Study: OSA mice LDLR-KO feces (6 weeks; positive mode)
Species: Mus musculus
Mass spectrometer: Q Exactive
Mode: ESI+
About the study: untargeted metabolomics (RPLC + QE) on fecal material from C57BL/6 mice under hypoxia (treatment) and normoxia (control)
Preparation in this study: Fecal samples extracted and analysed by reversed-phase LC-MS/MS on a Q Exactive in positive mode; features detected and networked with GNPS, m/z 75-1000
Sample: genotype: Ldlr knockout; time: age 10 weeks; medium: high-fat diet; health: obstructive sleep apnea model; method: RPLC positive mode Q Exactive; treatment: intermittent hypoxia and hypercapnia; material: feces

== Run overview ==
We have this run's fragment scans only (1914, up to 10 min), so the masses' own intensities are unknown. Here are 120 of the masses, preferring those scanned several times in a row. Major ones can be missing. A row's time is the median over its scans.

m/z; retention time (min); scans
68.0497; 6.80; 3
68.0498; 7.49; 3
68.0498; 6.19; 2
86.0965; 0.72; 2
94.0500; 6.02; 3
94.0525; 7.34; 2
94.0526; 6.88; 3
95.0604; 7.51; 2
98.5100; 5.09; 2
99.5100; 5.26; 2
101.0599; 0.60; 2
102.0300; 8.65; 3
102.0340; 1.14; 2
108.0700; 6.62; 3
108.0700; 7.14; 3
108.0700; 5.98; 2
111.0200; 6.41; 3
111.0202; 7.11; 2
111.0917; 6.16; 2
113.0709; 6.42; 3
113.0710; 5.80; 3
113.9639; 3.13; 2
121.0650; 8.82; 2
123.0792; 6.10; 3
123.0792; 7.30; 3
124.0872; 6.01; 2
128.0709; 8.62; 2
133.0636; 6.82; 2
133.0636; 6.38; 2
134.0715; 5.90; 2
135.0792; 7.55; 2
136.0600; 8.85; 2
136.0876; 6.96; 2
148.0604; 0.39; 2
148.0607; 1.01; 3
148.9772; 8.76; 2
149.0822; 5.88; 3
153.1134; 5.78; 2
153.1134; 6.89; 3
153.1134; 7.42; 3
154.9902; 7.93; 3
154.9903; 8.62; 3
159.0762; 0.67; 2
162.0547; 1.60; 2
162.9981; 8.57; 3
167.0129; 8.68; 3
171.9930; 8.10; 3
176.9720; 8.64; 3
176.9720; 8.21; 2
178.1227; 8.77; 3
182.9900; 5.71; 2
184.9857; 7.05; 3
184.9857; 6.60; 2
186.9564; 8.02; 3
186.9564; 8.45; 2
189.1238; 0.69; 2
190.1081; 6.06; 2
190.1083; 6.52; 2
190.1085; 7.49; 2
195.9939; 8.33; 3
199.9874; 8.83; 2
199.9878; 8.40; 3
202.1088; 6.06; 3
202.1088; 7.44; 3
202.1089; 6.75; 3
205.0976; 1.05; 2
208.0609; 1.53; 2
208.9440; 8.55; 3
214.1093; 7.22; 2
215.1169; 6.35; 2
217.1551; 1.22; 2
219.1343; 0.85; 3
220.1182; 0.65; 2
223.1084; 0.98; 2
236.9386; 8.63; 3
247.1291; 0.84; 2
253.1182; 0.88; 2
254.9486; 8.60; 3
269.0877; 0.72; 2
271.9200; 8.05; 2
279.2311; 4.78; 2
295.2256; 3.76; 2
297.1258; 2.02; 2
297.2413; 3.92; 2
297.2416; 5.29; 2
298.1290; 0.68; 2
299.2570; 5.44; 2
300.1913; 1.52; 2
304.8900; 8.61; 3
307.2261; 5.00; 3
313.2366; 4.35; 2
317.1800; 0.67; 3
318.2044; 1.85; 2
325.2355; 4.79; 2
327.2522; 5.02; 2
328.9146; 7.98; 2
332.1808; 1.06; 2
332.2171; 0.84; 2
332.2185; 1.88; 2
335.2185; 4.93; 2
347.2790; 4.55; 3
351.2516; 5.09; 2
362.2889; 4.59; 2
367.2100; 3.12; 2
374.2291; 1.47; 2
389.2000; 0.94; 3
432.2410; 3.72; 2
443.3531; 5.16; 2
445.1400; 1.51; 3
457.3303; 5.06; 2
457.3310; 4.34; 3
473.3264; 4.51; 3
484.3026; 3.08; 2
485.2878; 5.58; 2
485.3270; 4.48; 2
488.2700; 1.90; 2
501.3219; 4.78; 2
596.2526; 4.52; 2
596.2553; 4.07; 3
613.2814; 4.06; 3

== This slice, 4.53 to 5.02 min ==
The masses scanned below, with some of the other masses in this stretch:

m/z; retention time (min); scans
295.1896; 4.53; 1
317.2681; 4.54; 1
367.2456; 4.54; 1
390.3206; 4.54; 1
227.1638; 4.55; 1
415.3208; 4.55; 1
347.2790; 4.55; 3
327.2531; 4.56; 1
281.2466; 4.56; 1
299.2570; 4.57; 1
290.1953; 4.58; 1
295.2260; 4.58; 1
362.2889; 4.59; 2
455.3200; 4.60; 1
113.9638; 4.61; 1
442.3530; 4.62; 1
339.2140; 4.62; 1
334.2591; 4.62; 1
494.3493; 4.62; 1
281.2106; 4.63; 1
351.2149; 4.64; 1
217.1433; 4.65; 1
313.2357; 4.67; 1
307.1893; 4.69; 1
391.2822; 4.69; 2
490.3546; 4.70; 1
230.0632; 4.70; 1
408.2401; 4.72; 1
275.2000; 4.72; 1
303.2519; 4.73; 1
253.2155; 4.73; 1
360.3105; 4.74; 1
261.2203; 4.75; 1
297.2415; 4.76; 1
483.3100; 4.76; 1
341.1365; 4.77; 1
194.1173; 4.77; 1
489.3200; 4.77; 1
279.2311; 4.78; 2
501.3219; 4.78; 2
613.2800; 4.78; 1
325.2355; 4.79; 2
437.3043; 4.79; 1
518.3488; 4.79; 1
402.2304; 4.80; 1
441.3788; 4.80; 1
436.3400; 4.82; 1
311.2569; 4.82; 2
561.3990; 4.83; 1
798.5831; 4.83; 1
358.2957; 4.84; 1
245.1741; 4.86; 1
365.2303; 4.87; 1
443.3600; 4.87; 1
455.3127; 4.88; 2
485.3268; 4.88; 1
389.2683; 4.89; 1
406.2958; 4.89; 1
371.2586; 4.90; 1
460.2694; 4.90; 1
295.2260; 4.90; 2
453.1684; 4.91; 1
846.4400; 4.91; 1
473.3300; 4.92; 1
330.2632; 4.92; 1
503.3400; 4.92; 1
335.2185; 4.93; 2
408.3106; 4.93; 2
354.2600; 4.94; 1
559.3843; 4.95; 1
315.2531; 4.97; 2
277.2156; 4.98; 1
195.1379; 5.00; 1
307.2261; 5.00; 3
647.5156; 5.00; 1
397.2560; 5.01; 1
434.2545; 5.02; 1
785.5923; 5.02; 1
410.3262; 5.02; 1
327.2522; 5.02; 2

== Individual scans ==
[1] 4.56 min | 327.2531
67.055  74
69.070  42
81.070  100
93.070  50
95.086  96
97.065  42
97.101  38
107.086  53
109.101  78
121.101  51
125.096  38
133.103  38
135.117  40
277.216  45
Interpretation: C19H35O4+; most likely C19H34O4 as [M+H]+. No structure assigned. (p = 0.80). Class: Fatty Acyls.
Assigned peaks:
- 277.216: C18H29O2+
- 135.117: C10H15+
- 125.096: C8H13O+
- 109.101: C8H13+
- 107.086: C8H11+
- 97.101: C7H13+
- 97.065: C6H9O+
- 95.086: C7H11+
- 93.070: C7H9+
- 81.070: C6H9+
- 69.070: C5H9+
- 67.055: C5H7+

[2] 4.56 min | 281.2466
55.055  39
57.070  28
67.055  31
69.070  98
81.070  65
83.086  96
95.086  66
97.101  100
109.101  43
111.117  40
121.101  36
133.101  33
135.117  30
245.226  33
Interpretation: Composition C18H33O2+; not identified further. (p = 1.00). Class: Fatty Acyls.
Assigned peaks:
- 245.226: C18H29+ (loss of 2 H2O)
- 135.117: C10H15+
- 133.101: C10H13+
- 111.117: C8H15+
- 109.101: C8H13+
- 97.101: C7H13+
- 95.086: C7H11+
- 83.086: C6H11+
- 81.070: C6H9+
- 69.070: C5H9+
- 67.055: C5H7+
- 57.070: C4H9+
- 55.055: C4H7+

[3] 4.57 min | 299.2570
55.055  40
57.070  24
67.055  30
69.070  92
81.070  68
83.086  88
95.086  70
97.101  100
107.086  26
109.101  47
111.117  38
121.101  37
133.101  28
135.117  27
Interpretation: Composition C18H35O3+; not identified further. (p = 1.00).
Assigned peaks:
- 135.117: C10H15+
- 133.101: C10H13+
- 111.117: C8H15+
- 109.101: C8H13+
- 107.086: C8H11+
- 97.101: C7H13+
- 95.086: C7H11+
- 83.086: C6H11+
- 81.070: C6H9+
- 69.070: C5H9+
- 67.055: C5H7+
- 57.070: C4H9+
- 55.055: C4H7+

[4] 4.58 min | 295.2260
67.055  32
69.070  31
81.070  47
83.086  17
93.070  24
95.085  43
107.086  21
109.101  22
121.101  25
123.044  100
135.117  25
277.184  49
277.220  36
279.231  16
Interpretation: Composition C18H31O3+; not identified further. (p = 1.00).
Assigned peaks:
- 135.117: C10H15+
- 123.044: C7H7O2+
- 109.101: C8H13+
- 107.086: C8H11+
- 95.085: C7H11+
- 93.070: C7H9+
- 83.086: C6H11+
- 81.070: C6H9+
- 69.070: C5H9+
- 67.055: C5H7+

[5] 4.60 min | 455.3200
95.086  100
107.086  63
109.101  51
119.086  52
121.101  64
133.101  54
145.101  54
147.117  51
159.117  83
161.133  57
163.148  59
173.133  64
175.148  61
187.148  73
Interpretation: Composition C29H43O4+; not identified further. (p = 1.00).
Assigned peaks:
- 187.148: C14H19+
- 175.148: C13H19+
- 173.133: C13H17+
- 163.148: C12H19+
- 161.133: C12H17+
- 159.117: C12H15+
- 147.117: C11H15+
- 145.101: C11H13+
- 133.101: C10H13+
- 119.086: C9H11+
- 109.101: C8H13+
- 107.086: C8H11+
- 95.086: C7H11+

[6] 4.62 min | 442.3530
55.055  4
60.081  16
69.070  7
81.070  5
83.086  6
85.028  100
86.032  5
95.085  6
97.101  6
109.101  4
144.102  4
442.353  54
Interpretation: Lipid: CAR 18:1;O (C25H47NO5, [M+H]+).
Assigned peaks:
- 442.353: precursor
- 144.102: C7H14NO2+
- 97.101: C7H13+
- 95.085: C7H11+
- 85.028: C4H5O2+
- 83.086: C6H11+
- 81.070: C6H9+
- 69.070: C5H9+
- 60.081: C3H10N+

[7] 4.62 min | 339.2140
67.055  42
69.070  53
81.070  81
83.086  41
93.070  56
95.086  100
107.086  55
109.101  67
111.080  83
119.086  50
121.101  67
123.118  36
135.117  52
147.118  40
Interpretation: By mass alone: 135.117 C10H15+, 123.118 C9H15+, 119.086 C9H11+, 109.101 C8H13+, 107.086 C8H11+, 95.086 C7H11+, 93.070 C7H9+, 83.086 C6H11+, 81.070 C6H9+, 69.070 C5H9+, 67.055 C5H7+.

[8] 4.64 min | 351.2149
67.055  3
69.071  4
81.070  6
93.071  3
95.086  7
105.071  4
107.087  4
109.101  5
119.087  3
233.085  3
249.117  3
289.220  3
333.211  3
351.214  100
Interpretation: Tentative composition C18H32NaO5+. (p = 0.72).
Assigned peaks:
- 351.214: precursor
- 119.087: C9H11+
- 109.101: C8H13+
- 107.087: C8H11+
- 105.071: C8H9+
- 95.086: C7H11+
- 93.071: C7H9+
- 81.070: C6H9+
- 69.071: C5H9+
- 67.055: C5H7+

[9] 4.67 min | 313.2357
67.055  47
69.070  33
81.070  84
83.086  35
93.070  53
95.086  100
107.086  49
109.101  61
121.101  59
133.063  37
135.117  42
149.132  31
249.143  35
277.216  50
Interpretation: Composition C18H33O4+; not identified further. (p = 1.00).
Assigned peaks:
- 277.216: C18H29O2+ (loss of 2 H2O)
- 149.132: C11H17+
- 135.117: C10H15+
- 109.101: C8H13+
- 107.086: C8H11+
- 95.086: C7H11+
- 93.070: C7H9+
- 83.086: C6H11+
- 81.070: C6H9+
- 69.070: C5H9+
- 67.055: C5H7+

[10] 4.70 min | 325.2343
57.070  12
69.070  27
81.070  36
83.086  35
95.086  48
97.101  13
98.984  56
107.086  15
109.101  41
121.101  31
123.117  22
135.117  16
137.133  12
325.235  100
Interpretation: Tentative composition C17H34NaO4+. This scan alone may not settle the call. (p = 0.73).
Assigned peaks:
- 325.235: precursor
- 137.133: C10H17+
- 135.117: C10H15+
- 123.117: C9H15+
- 109.101: C8H13+
- 107.086: C8H11+
- 97.101: C7H13+
- 95.086: C7H11+
- 83.086: C6H11+
- 81.070: C6H9+
- 69.070: C5H9+
- 57.070: C4H9+

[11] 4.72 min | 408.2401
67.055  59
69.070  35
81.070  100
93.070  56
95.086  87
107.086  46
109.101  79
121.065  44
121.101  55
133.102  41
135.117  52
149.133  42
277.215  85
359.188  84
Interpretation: Tentative composition C19H38NO6S+. (p = 0.79).
Assigned peaks:
- 359.188: C18H31O5S+
- 277.215: C18H29O2+
- 149.133: C11H17+
- 135.117: C10H15+
- 133.102: C10H13+
- 121.065: C8H9O+
- 109.101: C8H13+
- 107.086: C8H11+
- 95.086: C7H11+
- 93.070: C7H9+
- 81.070: C6H9+
- 69.070: C5H9+
- 67.055: C5H7+

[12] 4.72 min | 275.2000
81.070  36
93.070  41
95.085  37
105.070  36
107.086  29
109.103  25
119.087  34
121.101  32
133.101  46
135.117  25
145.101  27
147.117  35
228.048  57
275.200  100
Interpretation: Composition C18H27O2+; not identified further. May be an in-source fragment. (p = 1.00).
Assigned peaks:
- 275.200: precursor
- 147.117: C11H15+
- 145.101: C11H13+
- 135.117: C10H15+
- 133.101: C10H13+
- 109.103: C8H13+
- 107.086: C8H11+
- 105.070: C8H9+
- 95.085: C7H11+
- 93.070: C7H9+
- 81.070: C6H9+

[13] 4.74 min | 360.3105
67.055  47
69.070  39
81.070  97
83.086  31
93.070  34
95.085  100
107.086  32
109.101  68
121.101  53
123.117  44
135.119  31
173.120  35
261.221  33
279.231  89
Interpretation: C20H42NO4+; most likely C20H38O4 as [M+NH4]+. No structure assigned. (p = 0.86).
Assigned peaks:
- 279.231: C18H31O2+
- 261.221: C18H29O+
- 123.117: C9H15+
- 109.101: C8H13+
- 107.086: C8H11+
- 95.085: C7H11+
- 93.070: C7H9+
- 83.086: C6H11+
- 81.070: C6H9+
- 69.070: C5H9+
- 67.055: C5H7+

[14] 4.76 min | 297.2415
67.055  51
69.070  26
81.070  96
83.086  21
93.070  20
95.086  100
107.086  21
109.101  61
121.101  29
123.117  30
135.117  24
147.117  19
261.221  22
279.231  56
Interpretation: Composition C18H33O3+; not identified further. (p = 1.00).
Assigned peaks:
- 279.231: C18H31O2+ (loss of H2O)
- 261.221: C18H29O+ (loss of 2 H2O)
- 147.117: C11H15+
- 135.117: C10H15+
- 123.117: C9H15+
- 109.101: C8H13+
- 107.086: C8H11+
- 95.086: C7H11+
- 93.070: C7H9+
- 83.086: C6H11+
- 81.070: C6H9+
- 69.070: C5H9+
- 67.055: C5H7+

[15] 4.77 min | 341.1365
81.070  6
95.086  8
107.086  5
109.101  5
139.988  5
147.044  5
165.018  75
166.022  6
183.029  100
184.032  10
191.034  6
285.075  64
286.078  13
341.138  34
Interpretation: [M+H]+ of C20H20O5; probably 6-Prenylnaringenin, CC(C)=CCc1c(O)cc2c(c1O)C(=O)CC(c1ccc(O)cc1)O2 or a near isomer. (p = 0.88). Class: Flavonoids.
Assigned peaks:
- 341.138: precursor
- 285.075: C16H13O5+ (loss of C4H8)
- 191.034: C10H7O4+
- 183.029: C8H7O5+
- 165.018: C8H5O4+
- 147.044: C9H7O2+
- 109.101: C8H13+
- 107.086: C8H11+
- 95.086: C7H11+
- 81.070: C6H9+

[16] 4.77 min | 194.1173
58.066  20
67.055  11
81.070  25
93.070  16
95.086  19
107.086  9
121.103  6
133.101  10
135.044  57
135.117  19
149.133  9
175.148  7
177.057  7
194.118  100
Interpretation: Composition C11H16NO2+; not identified further. (p = 1.00).
Assigned peaks:
- 194.118: precursor
- 135.117: C10H15+ (loss of CHNO2)
- 135.044: C8H7O2+ (loss of C3H9N)
- 133.101: C10H13+ (loss of CH3NO2)
- 107.086: C8H11+ (loss of C3H5NO2)
- 95.086: C7H11+ (loss of C4H5NO2)
- 93.070: C7H9+
- 81.070: C6H9+
- 67.055: C5H7+
- 58.066: C3H8N+

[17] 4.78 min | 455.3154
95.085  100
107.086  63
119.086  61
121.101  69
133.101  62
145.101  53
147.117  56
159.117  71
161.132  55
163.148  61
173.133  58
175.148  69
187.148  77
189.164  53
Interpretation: Composition C29H43O4+; not identified further. (p = 1.00).
Assigned peaks:
- 189.164: C14H21+
- 187.148: C14H19+
- 175.148: C13H19+
- 173.133: C13H17+
- 163.148: C12H19+
- 161.132: C12H17+
- 159.117: C12H15+
- 147.117: C11H15+
- 145.101: C11H13+
- 133.101: C10H13+
- 119.086: C9H11+
- 107.086: C8H11+
- 95.085: C7H11+

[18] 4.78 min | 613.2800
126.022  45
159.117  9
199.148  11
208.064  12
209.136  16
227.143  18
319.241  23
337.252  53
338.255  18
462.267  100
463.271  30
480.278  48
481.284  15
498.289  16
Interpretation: Tentatively 3-Sulfocholyltaurine, CC(CCC(=O)NCCS(=O)(=O)O)C1CCC2C3C(O)CC4CC(OS(=O)(=O)O)CCC4(C)C3CC(O)C12C or a related isomer (C26H45NO10S2, [M+NH4]+). (p = 0.52). Class: Steroids and steroid derivatives.
Assigned peaks:
- 498.289: C23H48NO6S2+
- 227.143: C16H19O+
- 209.136: C13H21S+
- 208.064: C7H14NO4S+
- 199.148: C15H19+
- 159.117: C12H15+
- 126.022: C2H8NO3S+
Candidates for C26H45NO10S2 [M+NH4]+, with the chance of each:
- 3-Sulfocholyltaurine, CC(CCC(=O)NCCS(=O)(=O)O)C1CCC2C3C(O)CC4CC(OS(=O)(=O)O)CCC4(C)C3CC(O)C12C: 0.28
- CC(CCC(=O)NCCS(=O)(=O)O)C1CCC2C3C(OS(=O)(=O)O)CC4CC(O)CCC4(C)C3CC(O)C12C: 0.14
- CC(CCC(=O)NCCS(=O)(=O)O)C1CCC2C3C(O)CC4CC(O)CCC4(C)C3CC(OS(=O)(=O)O)C12C (in silico): 0.03
- something else: 0.55

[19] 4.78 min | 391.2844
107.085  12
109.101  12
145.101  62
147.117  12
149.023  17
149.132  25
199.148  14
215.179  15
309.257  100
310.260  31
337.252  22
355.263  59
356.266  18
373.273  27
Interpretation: 12-Ketolithocholic acid, C24H38O4, [M+H]+, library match (level 2). SMILES CC(CCC(=O)O)C1CCC2C3CCC4CC(O)CCC4(C)C3CC(=O)C12C. Belongs to Steroids and steroid derivatives.
Assigned peaks:
- 373.273: C24H37O3+ (loss of H2O)
- 355.263: C24H35O2+ (loss of 2 H2O)
- 337.252: C24H33O+ (loss of 3 H2O)
- 309.257: C23H33+
- 215.179: C16H23+
- 199.148: C15H19+
- 149.132: C11H17+
- 147.117: C11H15+
- 145.101: C11H13+
- 109.101: C8H13+
- 107.085: C8H11+

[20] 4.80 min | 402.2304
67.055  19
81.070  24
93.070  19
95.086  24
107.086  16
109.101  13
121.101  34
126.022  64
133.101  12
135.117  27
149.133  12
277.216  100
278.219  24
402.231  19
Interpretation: A weak lead: FA 18:3;O amide of taurine, C20H35NO5S, [M+H]+. (p = 0.62).
Assigned peaks:
- 402.231: precursor
- 277.216: C18H29O2+
- 149.133: C11H17+
- 135.117: C10H15+
- 133.101: C10H13+
- 126.022: C2H8NO3S+
- 109.101: C8H13+
- 107.086: C8H11+
- 95.086: C7H11+
- 93.070: C7H9+
- 81.070: C6H9+
- 67.055: C5H7+

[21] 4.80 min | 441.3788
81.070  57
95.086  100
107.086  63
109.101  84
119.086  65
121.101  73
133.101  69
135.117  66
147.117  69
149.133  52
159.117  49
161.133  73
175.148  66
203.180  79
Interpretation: Tentative formulas, best first: C24H49N4O3+, score 0.78. The first would be C24H48N4O3 as [M+H]+. Assuming C24H49N4O3+: fragment formulas: 203.180 C15H23+, 175.148 C13H19+, 161.133 C12H17+, 159.117 C12H15+, 149.133 C11H17+, 147.117 C11H15+, 135.117 C10H15+, 133.101 C10H13+, 119.086 C9H11+, 109.101 C8H13+, 107.086 C8H11+, 95.086 C7H11+, 81.070 C6H9+.

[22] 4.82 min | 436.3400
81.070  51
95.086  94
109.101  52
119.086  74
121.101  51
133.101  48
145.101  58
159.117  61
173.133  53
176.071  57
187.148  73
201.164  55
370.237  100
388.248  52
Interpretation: Composition C26H46NO4+; not identified further. (p = 1.00).
Assigned peaks:
- 201.164: C15H21+
- 187.148: C14H19+
- 176.071: C10H10NO2+
- 173.133: C13H17+
- 159.117: C12H15+
- 145.101: C11H13+
- 133.101: C10H13+
- 119.086: C9H11+
- 109.101: C8H13+
- 95.086: C7H11+
- 81.070: C6H9+

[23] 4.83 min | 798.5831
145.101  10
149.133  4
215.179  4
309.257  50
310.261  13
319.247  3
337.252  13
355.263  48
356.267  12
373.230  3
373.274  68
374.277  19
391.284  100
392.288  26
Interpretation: Tentatively 12-Ketolithocholic acid, CC(CCC(=O)O)C1CCC2C3CCC4CC(O)CCC4(C)C3CC(=O)C12C or a related isomer (C24H38O4, [2M+NH4]+). This ion alone may not settle the call. (p = 0.60).
Assigned peaks:
- 391.284: C24H39O4+
- 373.274: C24H37O3+
- 355.263: C24H35O2+
- 337.252: C24H33O+
- 309.257: C23H33+
- 149.133: C11H17+
- 145.101: C11H13+

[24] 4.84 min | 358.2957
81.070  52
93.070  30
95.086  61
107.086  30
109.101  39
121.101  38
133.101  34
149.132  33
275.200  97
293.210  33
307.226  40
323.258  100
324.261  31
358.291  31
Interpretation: Tentative composition C20H40NO4+. (p = 0.62).
Assigned peaks:
- 323.258: C20H35O3+ (loss of H2O + NH3)
- 149.132: C11H17+
- 133.101: C10H13+
- 109.101: C8H13+
- 107.086: C8H11+
- 95.086: C7H11+
- 93.070: C7H9+
- 81.070: C6H9+

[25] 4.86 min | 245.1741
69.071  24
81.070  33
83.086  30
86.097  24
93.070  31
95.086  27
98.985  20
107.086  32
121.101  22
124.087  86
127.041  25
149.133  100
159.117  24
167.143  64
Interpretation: By mass alone: 95.086 C7H11+, 86.097 C5H12N+, 83.086 C6H11+, 81.070 C6H9+, 69.071 C5H9+. Often a marker: 86.097 (leucine or isoleucine immonium); isomers are possible.

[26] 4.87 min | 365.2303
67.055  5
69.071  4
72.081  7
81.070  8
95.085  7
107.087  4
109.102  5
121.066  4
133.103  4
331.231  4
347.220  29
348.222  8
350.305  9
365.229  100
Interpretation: C19H34NaO5+; most likely C19H34O5 as [M+Na]+. No structure assigned. (p = 0.76).
Assigned peaks:
- 365.229: precursor
- 347.220: C19H32NaO4+ (loss of H2O)
- 121.066: C8H9O+
- 109.102: C8H13+
- 107.087: C8H11+
- 95.085: C7H11+
- 81.070: C6H9+
- 69.071: C5H9+
- 67.055: C5H7+

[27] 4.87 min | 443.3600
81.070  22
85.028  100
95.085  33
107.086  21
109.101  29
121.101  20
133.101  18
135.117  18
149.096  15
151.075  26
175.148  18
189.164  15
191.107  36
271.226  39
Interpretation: Tentative formulas, best first: C23H47N4O4+, score 0.12. By mass alone: 135.117 C10H15+, 133.101 C10H13+, 109.101 C8H13+, 107.086 C8H11+, 95.085 C7H11+, 85.028 C4H5O2+, 81.070 C6H9+.

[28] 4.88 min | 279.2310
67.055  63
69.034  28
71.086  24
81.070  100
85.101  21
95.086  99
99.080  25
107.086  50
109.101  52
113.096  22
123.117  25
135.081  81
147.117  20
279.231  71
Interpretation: Composition C18H31O2+; not identified further. (p = 1.00). Class: Fatty Acyls.
Assigned peaks:
- 279.231: precursor
- 147.117: C11H15+
- 135.081: C9H11O+
- 123.117: C9H15+
- 113.096: C7H13O+
- 109.101: C8H13+
- 107.086: C8H11+
- 99.080: C6H11O+
- 95.086: C7H11+
- 85.101: C6H13+
- 81.070: C6H9+
- 71.086: C5H11+
- 69.034: C4H5O+
- 67.055: C5H7+

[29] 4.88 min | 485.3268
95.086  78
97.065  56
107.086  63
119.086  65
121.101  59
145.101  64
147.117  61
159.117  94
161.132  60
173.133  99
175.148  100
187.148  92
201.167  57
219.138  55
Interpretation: C30H45O5+; most likely C30H44O5 as [M+H]+. No structure assigned. (p = 0.84).
Assigned peaks:
- 219.138: C14H19O2+
- 187.148: C14H19+
- 175.148: C13H19+
- 173.133: C13H17+
- 161.132: C12H17+
- 159.117: C12H15+
- 147.117: C11H15+
- 145.101: C11H13+
- 119.086: C9H11+
- 107.086: C8H11+
- 97.065: C6H9O+
- 95.086: C7H11+

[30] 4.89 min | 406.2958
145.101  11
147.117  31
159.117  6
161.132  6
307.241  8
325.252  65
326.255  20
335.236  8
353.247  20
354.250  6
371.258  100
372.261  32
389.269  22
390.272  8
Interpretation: C24H40NO4+; most likely C24H36O4 as [M+NH4]+. No structure assigned. (p = 0.98). Class: Steroids and steroid derivatives.
Assigned peaks:
- 389.269: C24H37O4+ (loss of NH3)
- 371.258: C24H35O3+ (loss of H2O + NH3)
- 353.247: C24H33O2+ (loss of 2 H2O + NH3)
- 335.236: C24H31O+
- 325.252: C23H33O+
- 307.241: C23H31+
- 161.132: C12H17+
- 159.117: C12H15+
- 147.117: C11H15+
- 145.101: C11H13+
Candidates for C24H36O4 [M+NH4]+, with the chance of each:
- 3,12-Diketocholanic acid, CC(CCC(=O)O)C1CCC2C3CCC4CC(=O)CCC4(C)C3CC(=O)C12C: 0.45
- 3,7-Diketocholanic acid, CC(CCC(=O)O)C1CCC2C3C(=O)CC4CC(=O)CCC4(C)C3CCC12C: 0.07
- something else: 0.48

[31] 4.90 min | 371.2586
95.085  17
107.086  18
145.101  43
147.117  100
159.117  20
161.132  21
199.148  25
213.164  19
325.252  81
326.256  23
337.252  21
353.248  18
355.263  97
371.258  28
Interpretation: Comes out with scan 30, and the two masses fit one molecule, C24H36O4, as [M+NH4]+ there and [M+H-H2O]+ here. That would make the ion C24H35O3+.
Assigned peaks:
- 371.258: precursor
- 353.248: C24H33O2+ (loss of H2O)
- 325.252: C23H33O+ (loss of CH2O2)
- 213.164: C16H21+
- 199.148: C15H19+
- 161.132: C12H17+
- 159.117: C12H15+
- 147.117: C11H15+
- 145.101: C11H13+
- 107.086: C8H11+
- 95.085: C7H11+

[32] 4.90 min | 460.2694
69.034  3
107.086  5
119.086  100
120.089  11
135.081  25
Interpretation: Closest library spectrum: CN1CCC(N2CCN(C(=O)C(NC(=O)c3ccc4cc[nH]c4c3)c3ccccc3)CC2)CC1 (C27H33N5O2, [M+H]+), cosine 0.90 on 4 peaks; too weak to name it. By mass alone: 119.086 C9H11+.

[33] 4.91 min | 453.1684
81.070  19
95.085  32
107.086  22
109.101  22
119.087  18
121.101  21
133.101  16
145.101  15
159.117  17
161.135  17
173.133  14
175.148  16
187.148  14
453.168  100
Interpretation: By mass alone: 173.133 C13H17+, 159.117 C12H15+, 145.101 C11H13+, 133.101 C10H13+, 109.101 C8H13+, 107.086 C8H11+, 95.085 C7H11+, 81.070 C6H9+.

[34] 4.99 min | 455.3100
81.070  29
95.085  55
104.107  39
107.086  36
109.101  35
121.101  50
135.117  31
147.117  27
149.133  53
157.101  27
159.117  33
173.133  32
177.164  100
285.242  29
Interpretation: Tentative formulas, best first: C24H43N2O6+, score 0.13. By mass alone: 173.133 C13H17+, 159.117 C12H15+, 157.101 C12H13+, 149.133 C11H17+, 147.117 C11H15+, 135.117 C10H15+, 109.101 C8H13+, 107.086 C8H11+, 104.107 C5H14NO+, 95.085 C7H11+, 81.070 C6H9+. Often a marker: 104.107 (choline); isomers are possible.

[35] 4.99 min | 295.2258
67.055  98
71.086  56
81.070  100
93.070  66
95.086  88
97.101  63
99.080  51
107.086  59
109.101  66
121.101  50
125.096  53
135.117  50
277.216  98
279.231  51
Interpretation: Composition C18H31O3+; not identified further. (p = 1.00).
Assigned peaks:
- 277.216: C18H29O2+ (loss of H2O)
- 135.117: C10H15+
- 125.096: C8H13O+
- 109.101: C8H13+
- 107.086: C8H11+
- 99.080: C6H11O+
- 97.101: C7H13+
- 95.086: C7H11+
- 93.070: C7H9+
- 81.070: C6H9+
- 71.086: C5H11+
- 67.055: C5H7+

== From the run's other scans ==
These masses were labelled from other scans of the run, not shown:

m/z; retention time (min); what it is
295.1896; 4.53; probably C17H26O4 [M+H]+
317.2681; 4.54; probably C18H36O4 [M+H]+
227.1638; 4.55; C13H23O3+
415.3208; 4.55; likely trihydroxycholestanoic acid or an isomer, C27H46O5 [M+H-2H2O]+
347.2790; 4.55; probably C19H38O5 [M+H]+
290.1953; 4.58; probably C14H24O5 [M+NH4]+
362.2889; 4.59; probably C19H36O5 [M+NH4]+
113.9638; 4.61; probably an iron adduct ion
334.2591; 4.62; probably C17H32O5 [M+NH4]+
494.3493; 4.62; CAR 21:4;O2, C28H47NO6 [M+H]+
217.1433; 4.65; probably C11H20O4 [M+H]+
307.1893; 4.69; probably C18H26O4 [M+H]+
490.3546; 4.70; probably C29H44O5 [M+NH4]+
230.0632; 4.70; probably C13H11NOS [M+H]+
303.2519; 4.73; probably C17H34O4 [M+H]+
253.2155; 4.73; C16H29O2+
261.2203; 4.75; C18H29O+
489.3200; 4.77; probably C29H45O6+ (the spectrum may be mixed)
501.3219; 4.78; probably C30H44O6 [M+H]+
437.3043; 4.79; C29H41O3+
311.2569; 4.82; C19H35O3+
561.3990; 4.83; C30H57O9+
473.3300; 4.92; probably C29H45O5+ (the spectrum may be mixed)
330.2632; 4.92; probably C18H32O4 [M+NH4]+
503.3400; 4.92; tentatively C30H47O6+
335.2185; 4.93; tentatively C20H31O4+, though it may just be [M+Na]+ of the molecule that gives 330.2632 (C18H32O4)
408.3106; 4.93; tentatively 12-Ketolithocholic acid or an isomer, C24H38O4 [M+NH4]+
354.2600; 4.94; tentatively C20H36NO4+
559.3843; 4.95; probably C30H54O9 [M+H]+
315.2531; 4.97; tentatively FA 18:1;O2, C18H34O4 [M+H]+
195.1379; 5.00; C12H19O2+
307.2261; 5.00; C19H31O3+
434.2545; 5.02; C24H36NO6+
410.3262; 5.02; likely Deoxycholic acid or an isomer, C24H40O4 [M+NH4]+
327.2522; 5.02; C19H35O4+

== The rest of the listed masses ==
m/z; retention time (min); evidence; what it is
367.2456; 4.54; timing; probably [M+Na]+ of the molecule that gives 362.2889 (C19H36O5)
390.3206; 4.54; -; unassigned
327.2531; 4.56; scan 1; probably C19H34O4 [M+H]+
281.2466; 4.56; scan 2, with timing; probably [M+H-2H2O]+ of the molecule that gives 317.2681 (C18H36O4)
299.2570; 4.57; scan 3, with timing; probably [M+H-H2O]+ of the molecule that gives 317.2681 (C18H36O4)
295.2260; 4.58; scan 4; C18H31O3+
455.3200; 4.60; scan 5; C29H43O4+
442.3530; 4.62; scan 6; CAR 18:1;O, C25H47NO5 [M+H]+
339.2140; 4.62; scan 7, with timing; probably [M+Na]+ of the molecule that gives 334.2591 (C17H32O5)
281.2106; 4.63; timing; probably [M+H-2H2O]+ of the molecule that gives 334.2591 (C17H32O5)
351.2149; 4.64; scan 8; tentatively C18H32NaO5+
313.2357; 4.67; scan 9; C18H33O4+
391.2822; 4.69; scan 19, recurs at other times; putatively 12-Ketolithocholic acid, C24H38O4 [M+H]+ (perhaps background, or a peak's tail)
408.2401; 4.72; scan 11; tentatively C19H38NO6S+
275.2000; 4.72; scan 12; C18H27O2+
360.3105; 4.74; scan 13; probably C20H38O4 [M+NH4]+
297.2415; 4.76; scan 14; C18H33O3+
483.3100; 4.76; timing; probably [M+H-H2O]+ of the molecule that gives 501.3219 (C30H44O6)
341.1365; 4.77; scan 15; likely 6-Prenylnaringenin or an isomer, C20H20O5 [M+H]+
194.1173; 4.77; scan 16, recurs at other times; C11H16NO2+ (perhaps background, or a peak's tail)
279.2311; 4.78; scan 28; C18H31O2+
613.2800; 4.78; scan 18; tentatively 3-Sulfocholyltaurine or an isomer, C26H45NO10S2 [M+NH4]+
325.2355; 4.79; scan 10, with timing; tentatively C17H34NaO4+, though it may just be [M+H-H2O]+ of the molecule that gives 365.2303 (C19H34O5)
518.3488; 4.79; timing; probably [M+NH4]+ of the molecule that gives 501.3219 (C30H44O6)
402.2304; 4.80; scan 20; tentatively FA 18:3;O amide of taurine, C20H35NO5S [M+H]+
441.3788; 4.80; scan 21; unassigned
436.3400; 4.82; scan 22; C26H46NO4+
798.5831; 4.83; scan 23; tentatively 12-Ketolithocholic acid or an isomer, C24H38O4 [2M+NH4]+
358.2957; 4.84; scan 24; tentatively C20H40NO4+
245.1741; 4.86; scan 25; unassigned
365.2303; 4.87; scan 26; probably C19H34O5 [M+Na]+
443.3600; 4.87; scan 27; unassigned
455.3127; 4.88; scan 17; C29H43O4+
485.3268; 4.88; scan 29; probably C30H44O5 [M+H]+
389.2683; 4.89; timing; probably [M+H]+ of the molecule that gives 406.2958 (C24H36O4)
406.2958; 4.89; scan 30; probably C24H36O4 [M+NH4]+
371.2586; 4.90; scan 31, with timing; probably [M+H-H2O]+ of the molecule that gives 406.2958 (C24H36O4)
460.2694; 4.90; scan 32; unassigned
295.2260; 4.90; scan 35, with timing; probably [M+H-H2O]+ of the molecule that gives 330.2632 (C18H32O4)
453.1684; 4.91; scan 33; unassigned
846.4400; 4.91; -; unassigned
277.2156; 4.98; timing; probably [M+H-2H2O]+ of the molecule that gives 330.2632 (C18H32O4)
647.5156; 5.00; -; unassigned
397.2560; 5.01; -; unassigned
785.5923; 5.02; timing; probably [2M+H]+ of the molecule that gives 410.3262 (likely Deoxycholic acid or an isomer)

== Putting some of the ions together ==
- At 4.54 min, 3 masses probably come from one molecule, C18H36O4: 317.2681 [M+H]+, 299.2570 [M+H-H2O]+ and 281.2466 [M+H-2H2O]+.
- At 4.59 min, 2 masses probably come from one molecule, C19H36O5: 362.2889 [M+NH4]+ and 367.2456 [M+Na]+.
- At 4.62 min, 3 masses probably come from one molecule, C17H32O5: 334.2591 [M+NH4]+, 339.2140 [M+Na]+ and 281.2106 [M+H-2H2O]+.
- At 4.78 min, 3 masses probably come from one molecule, C30H44O6: 501.3219 [M+H]+, 518.3488 [M+NH4]+ and 483.3100 [M+H-H2O]+.
- At 4.89 min, 3 masses probably come from one molecule, C24H36O4: 406.2958 [M+NH4]+, 389.2683 [M+H]+ and 371.2586 [M+H-H2O]+.
- At 4.92 min, 3 masses probably come from one molecule, C18H32O4: 330.2632 [M+NH4]+, 295.2260 [M+H-H2O]+ and 277.2156 [M+H-2H2O]+.
- At 5.02 min, 2 masses probably come from one molecule, likely Deoxycholic acid or an isomer (C24H40O4): 410.3262 [M+NH4]+ and 785.5923 [2M+H]+.